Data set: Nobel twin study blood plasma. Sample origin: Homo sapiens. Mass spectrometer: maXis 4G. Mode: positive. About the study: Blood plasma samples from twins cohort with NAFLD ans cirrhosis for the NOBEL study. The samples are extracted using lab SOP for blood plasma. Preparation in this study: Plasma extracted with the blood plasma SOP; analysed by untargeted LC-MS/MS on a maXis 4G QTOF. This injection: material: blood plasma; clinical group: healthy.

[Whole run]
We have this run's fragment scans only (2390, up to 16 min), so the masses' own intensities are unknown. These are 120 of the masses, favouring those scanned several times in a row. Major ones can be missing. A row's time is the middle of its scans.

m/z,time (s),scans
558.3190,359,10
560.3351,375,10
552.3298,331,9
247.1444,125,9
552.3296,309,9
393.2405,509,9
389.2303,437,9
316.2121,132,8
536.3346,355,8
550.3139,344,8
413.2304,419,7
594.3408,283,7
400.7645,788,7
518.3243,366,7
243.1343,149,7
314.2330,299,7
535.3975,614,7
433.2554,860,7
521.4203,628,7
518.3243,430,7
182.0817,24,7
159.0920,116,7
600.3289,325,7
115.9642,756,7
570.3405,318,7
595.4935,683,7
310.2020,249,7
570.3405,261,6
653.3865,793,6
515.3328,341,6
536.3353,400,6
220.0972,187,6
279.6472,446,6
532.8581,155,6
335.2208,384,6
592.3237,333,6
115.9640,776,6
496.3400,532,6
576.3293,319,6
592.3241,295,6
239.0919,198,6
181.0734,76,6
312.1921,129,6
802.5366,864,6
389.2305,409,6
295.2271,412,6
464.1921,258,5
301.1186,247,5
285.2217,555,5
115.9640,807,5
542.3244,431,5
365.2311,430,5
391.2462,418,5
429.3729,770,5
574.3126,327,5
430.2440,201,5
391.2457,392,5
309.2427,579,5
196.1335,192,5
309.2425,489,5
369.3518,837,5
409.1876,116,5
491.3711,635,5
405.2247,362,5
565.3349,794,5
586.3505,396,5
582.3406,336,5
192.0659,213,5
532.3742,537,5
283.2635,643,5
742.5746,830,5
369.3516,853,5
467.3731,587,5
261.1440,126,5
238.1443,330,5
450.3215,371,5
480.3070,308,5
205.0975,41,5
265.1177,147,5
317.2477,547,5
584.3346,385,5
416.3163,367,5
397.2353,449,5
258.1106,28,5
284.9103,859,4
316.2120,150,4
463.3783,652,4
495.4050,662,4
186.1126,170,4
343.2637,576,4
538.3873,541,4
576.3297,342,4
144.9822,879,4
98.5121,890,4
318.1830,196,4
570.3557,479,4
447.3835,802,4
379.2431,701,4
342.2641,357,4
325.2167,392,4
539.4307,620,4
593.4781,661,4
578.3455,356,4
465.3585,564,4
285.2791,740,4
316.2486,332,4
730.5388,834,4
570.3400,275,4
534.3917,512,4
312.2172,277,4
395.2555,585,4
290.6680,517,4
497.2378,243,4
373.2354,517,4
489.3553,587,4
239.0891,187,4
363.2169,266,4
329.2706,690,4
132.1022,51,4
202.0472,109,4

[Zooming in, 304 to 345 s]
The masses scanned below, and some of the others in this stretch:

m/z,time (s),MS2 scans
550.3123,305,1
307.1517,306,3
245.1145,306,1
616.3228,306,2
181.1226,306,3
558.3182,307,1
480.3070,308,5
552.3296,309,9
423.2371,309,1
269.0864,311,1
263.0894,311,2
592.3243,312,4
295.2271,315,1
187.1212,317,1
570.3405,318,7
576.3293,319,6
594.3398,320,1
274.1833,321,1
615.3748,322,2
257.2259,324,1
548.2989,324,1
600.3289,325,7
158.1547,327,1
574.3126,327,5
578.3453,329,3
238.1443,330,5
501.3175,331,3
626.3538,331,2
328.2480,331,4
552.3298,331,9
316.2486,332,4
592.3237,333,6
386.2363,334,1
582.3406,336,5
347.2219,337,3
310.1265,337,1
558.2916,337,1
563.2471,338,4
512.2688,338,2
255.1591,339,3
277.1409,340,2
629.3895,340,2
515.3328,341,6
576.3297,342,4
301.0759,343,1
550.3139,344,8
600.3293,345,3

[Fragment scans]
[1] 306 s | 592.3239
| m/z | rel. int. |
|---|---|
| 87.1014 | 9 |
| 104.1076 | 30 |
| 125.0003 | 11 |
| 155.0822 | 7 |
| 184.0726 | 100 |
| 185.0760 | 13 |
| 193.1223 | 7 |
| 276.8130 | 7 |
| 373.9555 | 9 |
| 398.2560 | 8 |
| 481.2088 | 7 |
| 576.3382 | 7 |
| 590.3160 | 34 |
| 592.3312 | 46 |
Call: Best ion formula, uncertain: C28H51NO10P+. (p = 0.60).
Candidates for C28H50NO10P [M+H]+, with the chance of each: 2-(prostaglandin H2)-glycero-3-phosphocholine, CCCCCC(O)C=CC1C2CC(OO2)C1CC=CCCCC(=O)OC(CO)COP(=O)([O-])OCC[N+](C)(C)C: 0.39 | 2-(prostaglandin E2)-glycero-3-phosphocholine, CCCCCC(O)C=CC1C(O)CC(=O)C1CC=CCCCC(=O)OC(CO)COP(=O)([O-])OCC[N+](C)(C)C: 0.16 | not listed: 0.45

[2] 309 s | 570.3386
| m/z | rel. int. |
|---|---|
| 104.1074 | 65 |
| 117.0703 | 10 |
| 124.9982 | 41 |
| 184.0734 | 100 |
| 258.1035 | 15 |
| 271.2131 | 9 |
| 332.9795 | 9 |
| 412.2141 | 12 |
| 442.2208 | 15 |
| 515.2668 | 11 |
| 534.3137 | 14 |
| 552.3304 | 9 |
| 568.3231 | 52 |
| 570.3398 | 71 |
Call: Fragments with one fitting formula: 117.0703 C9H9+, 104.1074 C5H14NO+. Commonly read as 104.1074 (choline), though other structures fit.

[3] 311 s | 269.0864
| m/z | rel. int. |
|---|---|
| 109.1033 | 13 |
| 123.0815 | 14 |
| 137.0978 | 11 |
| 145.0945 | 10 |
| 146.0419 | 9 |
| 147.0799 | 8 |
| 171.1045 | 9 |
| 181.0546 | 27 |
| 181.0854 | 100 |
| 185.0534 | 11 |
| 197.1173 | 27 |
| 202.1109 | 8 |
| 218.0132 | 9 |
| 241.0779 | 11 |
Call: Unknown.

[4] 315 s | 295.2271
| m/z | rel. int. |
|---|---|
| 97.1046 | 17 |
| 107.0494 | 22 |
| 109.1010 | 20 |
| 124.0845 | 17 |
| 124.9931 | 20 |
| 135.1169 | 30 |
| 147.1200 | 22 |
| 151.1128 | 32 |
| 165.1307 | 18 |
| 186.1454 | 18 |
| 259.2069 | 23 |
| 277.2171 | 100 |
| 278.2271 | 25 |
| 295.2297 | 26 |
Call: Neutral losses: H2O to 277.2171, 2 H2O to 259.2069. The ion is C18H31O3+.

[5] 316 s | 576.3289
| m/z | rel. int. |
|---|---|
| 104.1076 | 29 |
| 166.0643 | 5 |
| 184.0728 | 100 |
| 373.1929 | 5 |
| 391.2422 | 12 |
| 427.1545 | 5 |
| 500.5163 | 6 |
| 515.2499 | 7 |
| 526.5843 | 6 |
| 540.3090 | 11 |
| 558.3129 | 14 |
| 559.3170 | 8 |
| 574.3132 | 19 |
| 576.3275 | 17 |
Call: Neutral losses: 2 H2O to 540.3090. Likely formula C28H50NO9P ([M+H]+, ion C28H51NO9P+). (p = 0.78) Class: Glycerophospholipids.

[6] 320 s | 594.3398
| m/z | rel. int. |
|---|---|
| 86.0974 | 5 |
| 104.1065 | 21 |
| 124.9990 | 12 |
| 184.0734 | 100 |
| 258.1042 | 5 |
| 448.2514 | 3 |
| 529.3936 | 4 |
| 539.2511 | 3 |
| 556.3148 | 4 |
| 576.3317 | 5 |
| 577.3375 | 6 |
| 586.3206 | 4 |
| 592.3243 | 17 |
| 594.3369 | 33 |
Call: Best ion formula, uncertain: C28H53NO10P+. (p = 0.80)

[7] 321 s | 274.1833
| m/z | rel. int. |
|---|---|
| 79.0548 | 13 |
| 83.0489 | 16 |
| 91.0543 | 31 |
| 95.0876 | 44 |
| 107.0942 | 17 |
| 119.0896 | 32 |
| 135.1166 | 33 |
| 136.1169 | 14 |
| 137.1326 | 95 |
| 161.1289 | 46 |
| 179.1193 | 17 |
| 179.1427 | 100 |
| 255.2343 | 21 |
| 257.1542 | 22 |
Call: Best ion formula, uncertain: C14H28NO2S+. (p = 0.55)

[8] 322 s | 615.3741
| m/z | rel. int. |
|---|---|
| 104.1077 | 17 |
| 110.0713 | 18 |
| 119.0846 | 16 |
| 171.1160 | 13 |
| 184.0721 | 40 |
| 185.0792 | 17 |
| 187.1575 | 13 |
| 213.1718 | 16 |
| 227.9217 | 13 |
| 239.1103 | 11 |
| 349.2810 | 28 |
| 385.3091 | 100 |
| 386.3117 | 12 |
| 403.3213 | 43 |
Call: Fragments with one fitting formula: 110.0713 C5H8N3+. Commonly read as 110.0713 (histidine immonium), though other structures fit.

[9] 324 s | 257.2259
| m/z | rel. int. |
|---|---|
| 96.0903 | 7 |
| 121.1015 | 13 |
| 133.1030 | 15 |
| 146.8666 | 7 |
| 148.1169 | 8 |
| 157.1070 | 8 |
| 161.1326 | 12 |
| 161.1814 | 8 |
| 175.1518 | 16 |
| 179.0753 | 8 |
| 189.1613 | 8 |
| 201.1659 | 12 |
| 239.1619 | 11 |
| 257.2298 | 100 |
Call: Fragments with one fitting formula: 161.1326 C12H17+, 121.1015 C9H13+.

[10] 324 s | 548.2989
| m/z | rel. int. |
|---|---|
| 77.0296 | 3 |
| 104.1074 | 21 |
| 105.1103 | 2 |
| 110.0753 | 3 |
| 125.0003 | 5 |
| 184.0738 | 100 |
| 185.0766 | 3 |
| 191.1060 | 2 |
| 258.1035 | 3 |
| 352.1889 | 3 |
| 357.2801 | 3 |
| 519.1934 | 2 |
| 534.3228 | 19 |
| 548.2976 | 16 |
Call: Fragments with one fitting formula: 104.1074 C5H14NO+. Commonly read as 104.1074 (choline), though other structures fit. Tentative formulas, best first: C26H47NO9P+ 0.48.

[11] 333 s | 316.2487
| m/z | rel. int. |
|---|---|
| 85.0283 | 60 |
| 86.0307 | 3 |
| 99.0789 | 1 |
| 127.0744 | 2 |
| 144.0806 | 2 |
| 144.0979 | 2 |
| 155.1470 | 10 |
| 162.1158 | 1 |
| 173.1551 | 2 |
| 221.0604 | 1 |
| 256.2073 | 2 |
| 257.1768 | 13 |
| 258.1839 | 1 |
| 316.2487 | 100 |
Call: The ion is C17H34NO4+. This scan alone may not settle the call. (p = 0.97)

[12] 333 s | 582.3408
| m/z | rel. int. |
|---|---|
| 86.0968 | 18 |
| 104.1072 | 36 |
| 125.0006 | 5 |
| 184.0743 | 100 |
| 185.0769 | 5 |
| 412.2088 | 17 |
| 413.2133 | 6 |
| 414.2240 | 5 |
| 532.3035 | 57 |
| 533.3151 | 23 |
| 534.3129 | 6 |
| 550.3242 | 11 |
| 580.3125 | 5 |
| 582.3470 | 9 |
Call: Fragments with one fitting formula: 104.1072 C5H14NO+, 86.0968 C5H12N+. Commonly read as 104.1072 (choline), though other structures fit.

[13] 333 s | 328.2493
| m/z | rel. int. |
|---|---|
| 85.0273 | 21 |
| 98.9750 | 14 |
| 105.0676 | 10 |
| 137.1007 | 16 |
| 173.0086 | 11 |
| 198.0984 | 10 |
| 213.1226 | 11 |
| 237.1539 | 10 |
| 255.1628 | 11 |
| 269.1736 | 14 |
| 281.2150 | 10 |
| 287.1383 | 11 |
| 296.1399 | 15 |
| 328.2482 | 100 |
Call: The ion is C18H34NO4+. This scan alone may not settle the call.

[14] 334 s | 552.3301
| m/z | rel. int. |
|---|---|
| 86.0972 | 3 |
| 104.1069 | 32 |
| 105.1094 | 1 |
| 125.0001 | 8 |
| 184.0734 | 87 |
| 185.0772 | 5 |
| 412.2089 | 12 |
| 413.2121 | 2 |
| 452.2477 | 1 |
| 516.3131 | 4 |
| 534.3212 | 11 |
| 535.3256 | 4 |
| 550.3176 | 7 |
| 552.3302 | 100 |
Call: A weak lead: LPC 18:2;O2, C26H50NO9P, [M+H]+. (p = 0.88)

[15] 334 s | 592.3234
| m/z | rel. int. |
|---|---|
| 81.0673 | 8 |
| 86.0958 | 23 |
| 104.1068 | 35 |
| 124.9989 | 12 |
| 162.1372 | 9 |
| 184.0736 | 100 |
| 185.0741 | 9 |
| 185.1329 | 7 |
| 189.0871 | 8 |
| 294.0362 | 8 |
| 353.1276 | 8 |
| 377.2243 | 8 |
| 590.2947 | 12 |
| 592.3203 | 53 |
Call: Fragments with one fitting formula: 104.1068 C5H14NO+, 86.0958 C5H12N+. Commonly read as 104.1068 (choline), though other structures fit.

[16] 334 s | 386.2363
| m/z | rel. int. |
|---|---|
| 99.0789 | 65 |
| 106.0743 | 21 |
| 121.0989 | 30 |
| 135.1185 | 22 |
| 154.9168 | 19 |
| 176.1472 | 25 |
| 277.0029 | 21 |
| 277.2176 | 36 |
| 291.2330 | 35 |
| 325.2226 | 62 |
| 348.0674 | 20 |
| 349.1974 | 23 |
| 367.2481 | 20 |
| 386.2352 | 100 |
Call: No annotation.

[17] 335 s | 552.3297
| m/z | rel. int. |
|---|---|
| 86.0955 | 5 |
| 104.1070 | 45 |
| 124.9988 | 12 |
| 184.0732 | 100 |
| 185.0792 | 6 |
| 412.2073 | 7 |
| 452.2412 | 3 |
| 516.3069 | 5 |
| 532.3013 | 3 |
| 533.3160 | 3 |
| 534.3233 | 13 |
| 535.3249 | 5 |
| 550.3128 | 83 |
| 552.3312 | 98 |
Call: A weak lead: LPC 18:2;O2, C26H50NO9P, [M+H]+. (p = 0.69)

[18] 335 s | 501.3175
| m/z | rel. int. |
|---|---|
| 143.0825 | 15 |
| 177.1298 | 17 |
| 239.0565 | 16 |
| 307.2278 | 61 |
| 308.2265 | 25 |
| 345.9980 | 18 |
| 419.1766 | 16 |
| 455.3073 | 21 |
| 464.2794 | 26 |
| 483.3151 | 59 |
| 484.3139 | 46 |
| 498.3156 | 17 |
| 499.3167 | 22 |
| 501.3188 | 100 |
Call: No annotation.

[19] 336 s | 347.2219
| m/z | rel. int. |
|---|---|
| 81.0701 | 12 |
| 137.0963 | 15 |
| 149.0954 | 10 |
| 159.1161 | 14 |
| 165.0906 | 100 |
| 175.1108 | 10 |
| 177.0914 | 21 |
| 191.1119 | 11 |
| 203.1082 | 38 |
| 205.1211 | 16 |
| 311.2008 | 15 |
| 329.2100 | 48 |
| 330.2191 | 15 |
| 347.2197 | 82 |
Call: Neutral losses: 2 H2O to 311.2008. Likely formula C21H30O4 ([M+H]+, ion C21H31O4+). (p = 0.90).
Candidates for C21H30O4 [M+H]+, with the chance of each: Cc1c(C)c2c(c(C)c1O)C=CC(C)(CCCC(C)CCC(=O)O)O2 (in silico): 0.13 | not listed: 0.87

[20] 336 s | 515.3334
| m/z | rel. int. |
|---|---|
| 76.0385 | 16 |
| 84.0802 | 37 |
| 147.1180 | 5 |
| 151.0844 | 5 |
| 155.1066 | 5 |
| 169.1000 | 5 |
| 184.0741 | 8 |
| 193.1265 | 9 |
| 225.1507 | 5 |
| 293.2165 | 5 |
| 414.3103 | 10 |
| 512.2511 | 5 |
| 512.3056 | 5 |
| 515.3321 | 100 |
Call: Fragments with one fitting formula: 155.1066 C9H15O2+, 84.0802 C5H10N+. Commonly read as 84.0802 (lysine or pipecolate immonium), though other structures fit.

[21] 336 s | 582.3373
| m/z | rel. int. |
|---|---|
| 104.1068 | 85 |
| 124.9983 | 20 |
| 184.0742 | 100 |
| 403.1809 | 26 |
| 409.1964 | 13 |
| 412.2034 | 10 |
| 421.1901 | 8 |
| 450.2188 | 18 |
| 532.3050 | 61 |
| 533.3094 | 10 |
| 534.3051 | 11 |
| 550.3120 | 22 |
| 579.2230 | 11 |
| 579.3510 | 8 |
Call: Neutral losses: CH4O to 550.3120. Fragments with one fitting formula: 104.1068 C5H14NO+. Commonly read as 104.1068 (choline), though other structures fit.

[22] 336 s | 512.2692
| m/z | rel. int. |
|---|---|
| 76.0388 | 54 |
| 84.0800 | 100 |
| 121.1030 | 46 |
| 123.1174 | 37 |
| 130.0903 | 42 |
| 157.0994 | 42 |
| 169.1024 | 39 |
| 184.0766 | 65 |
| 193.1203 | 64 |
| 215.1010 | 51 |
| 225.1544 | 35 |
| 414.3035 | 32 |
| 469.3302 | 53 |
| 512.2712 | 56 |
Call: Fragments with one fitting formula: 123.1174 C9H15+, 76.0388 C2H6NO2+.

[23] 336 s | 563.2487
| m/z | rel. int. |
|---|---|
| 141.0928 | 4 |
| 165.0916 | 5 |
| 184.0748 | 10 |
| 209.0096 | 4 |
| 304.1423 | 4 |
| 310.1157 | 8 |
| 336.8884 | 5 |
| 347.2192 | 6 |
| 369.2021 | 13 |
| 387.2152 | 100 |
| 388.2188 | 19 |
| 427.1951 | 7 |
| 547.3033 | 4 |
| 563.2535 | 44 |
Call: Neutral losses: C6H8O6 to 387.2152. Best ion formula, uncertain: C27H40NaO11+. This scan alone may not settle the call. (p = 0.85)

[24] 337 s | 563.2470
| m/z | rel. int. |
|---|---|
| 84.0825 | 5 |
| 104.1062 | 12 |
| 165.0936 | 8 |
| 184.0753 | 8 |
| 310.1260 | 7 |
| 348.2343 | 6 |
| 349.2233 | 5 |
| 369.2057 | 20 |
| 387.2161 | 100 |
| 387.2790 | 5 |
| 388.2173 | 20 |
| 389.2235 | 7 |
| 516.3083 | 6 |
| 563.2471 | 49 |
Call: Neutral losses: C6H8O6 to 387.2161. Best ion formula, uncertain: C27H40NaO11+. (p = 0.81)

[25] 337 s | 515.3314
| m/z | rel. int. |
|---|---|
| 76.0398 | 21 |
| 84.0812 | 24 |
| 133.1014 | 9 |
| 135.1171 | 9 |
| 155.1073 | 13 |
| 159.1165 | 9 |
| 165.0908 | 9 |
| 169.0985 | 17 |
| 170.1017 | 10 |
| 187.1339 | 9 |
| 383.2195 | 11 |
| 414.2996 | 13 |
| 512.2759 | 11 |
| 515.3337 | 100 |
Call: Fragments with one fitting formula: 155.1073 C9H15O2+, 135.1171 C10H15+, 133.1014 C10H13+, 84.0812 C5H10N+, 76.0398 C2H6NO2+. Commonly read as 84.0812 (lysine or pipecolate immonium), though other structures fit.

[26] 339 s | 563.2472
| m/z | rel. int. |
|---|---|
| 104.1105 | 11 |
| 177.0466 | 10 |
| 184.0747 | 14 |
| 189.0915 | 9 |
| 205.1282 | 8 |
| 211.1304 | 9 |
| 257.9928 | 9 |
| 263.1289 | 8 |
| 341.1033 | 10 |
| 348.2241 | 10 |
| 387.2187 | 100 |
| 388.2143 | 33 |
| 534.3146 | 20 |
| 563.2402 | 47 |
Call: Best ion formula, uncertain: C27H40NaO11+. This scan alone may not settle the call.

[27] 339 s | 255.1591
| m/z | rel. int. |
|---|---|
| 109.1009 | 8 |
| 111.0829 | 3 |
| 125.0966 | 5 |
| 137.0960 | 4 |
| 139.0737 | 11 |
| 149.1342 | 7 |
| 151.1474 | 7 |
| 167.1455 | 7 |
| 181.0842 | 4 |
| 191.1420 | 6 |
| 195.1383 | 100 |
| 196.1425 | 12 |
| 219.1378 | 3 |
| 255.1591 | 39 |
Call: Neutral losses: C2H4O2 to 195.1383. Likely formula C14H22O4 ([M+H]+, ion C14H23O4+). (p = 0.88)

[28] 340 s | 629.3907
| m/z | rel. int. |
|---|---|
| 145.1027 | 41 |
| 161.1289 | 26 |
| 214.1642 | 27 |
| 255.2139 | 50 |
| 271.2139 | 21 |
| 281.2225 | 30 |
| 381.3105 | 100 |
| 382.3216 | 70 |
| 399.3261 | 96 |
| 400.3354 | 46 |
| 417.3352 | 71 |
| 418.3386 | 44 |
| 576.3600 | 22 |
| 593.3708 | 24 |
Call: Neutral losses: 2 H2O to 593.3708. Best ion formula, uncertain: C33H57O11+. This scan alone may not settle the call.

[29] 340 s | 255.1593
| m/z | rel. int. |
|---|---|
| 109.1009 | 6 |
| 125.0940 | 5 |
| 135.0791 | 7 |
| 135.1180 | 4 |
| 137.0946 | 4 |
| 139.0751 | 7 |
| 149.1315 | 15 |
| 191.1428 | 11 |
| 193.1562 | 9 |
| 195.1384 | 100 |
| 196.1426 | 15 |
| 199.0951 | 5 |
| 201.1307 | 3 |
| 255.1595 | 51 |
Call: Neutral losses: C2H4O2 to 195.1384, CH2O2 + H2O to 191.1428. Likely formula C14H22O4 ([M+H]+, ion C14H23O4+). (p = 0.78)

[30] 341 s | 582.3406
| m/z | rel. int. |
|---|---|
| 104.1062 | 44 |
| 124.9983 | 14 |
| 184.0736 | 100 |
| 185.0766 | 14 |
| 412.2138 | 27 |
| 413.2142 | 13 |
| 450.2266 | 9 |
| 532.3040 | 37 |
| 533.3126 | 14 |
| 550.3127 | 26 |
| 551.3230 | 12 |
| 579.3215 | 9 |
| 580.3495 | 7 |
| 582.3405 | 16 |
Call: Neutral losses: CH4O to 550.3127.

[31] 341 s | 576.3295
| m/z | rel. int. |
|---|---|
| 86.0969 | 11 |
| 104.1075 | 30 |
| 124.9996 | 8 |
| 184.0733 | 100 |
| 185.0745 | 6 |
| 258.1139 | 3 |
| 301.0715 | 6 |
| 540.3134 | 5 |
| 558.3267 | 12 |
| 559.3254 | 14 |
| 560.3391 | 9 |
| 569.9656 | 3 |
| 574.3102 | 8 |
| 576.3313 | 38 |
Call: A weak lead: LPC 20:4;O2, C28H50NO9P, [M+H]+. (p = 0.66)

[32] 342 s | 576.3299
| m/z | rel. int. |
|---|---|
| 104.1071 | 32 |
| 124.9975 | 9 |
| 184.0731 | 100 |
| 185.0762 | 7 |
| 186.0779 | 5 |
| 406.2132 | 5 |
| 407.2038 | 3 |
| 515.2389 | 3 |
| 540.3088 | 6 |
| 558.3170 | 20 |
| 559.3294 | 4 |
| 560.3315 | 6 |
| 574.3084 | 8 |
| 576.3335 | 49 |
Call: A weak lead: LPC 20:4;O2, C28H50NO9P, [M+H]+. (p = 0.67)

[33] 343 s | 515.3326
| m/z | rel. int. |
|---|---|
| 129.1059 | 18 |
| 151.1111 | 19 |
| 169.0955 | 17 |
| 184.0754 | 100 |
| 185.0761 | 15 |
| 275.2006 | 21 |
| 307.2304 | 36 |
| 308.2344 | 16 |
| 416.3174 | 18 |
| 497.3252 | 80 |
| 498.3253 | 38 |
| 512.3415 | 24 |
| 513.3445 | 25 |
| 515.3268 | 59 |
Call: Unknown.

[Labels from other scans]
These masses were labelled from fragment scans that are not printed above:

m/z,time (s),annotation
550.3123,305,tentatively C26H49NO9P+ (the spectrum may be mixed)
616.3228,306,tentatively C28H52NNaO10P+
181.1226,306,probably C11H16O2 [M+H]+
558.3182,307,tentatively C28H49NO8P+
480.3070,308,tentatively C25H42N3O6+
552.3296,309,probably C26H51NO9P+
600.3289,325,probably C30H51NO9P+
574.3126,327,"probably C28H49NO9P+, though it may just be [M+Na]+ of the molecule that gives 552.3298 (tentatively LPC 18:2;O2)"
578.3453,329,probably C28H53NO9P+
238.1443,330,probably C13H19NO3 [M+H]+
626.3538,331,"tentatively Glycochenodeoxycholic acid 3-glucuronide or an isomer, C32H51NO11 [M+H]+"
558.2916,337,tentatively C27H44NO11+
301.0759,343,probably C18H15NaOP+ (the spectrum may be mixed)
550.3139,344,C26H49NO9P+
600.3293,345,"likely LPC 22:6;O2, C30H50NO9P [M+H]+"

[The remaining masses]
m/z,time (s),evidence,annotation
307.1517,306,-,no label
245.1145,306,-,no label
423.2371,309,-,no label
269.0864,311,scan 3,no label
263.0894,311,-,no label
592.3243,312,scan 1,tentatively C28H51NO10P+
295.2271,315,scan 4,probably C18H31O3+
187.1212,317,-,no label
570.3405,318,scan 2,no label
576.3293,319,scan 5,probably C28H50NO9P [M+H]+
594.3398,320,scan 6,tentatively C28H53NO10P+
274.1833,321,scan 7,tentatively C14H28NO2S+
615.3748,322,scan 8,no label
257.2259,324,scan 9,no label
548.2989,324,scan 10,no label
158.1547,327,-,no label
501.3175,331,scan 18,no label
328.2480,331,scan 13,probably C18H34NO4+
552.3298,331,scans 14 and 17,"tentatively LPC 18:2;O2, C26H50NO9P [M+H]+"
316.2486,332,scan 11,probably C17H34NO4+
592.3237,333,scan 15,no label
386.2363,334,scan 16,no label
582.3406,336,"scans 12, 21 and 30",no label
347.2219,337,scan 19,probably C21H30O4 [M+H]+
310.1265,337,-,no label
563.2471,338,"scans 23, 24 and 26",tentatively C27H40NaO11+
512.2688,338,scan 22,no label
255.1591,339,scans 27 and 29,probably C14H22O4 [M+H]+
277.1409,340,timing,probably [M+Na]+ of the molecule that gives 255.1591 (C14H22O4)
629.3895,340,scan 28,tentatively C33H57O11+
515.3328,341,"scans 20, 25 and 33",no label
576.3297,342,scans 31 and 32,"tentatively LPC 20:4;O2, C28H50NO9P [M+H]+"

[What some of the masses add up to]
- At 339 s, 2 masses probably come from one molecule, C14H22O4: 255.1591 [M+H]+ and 277.1409 [M+Na]+.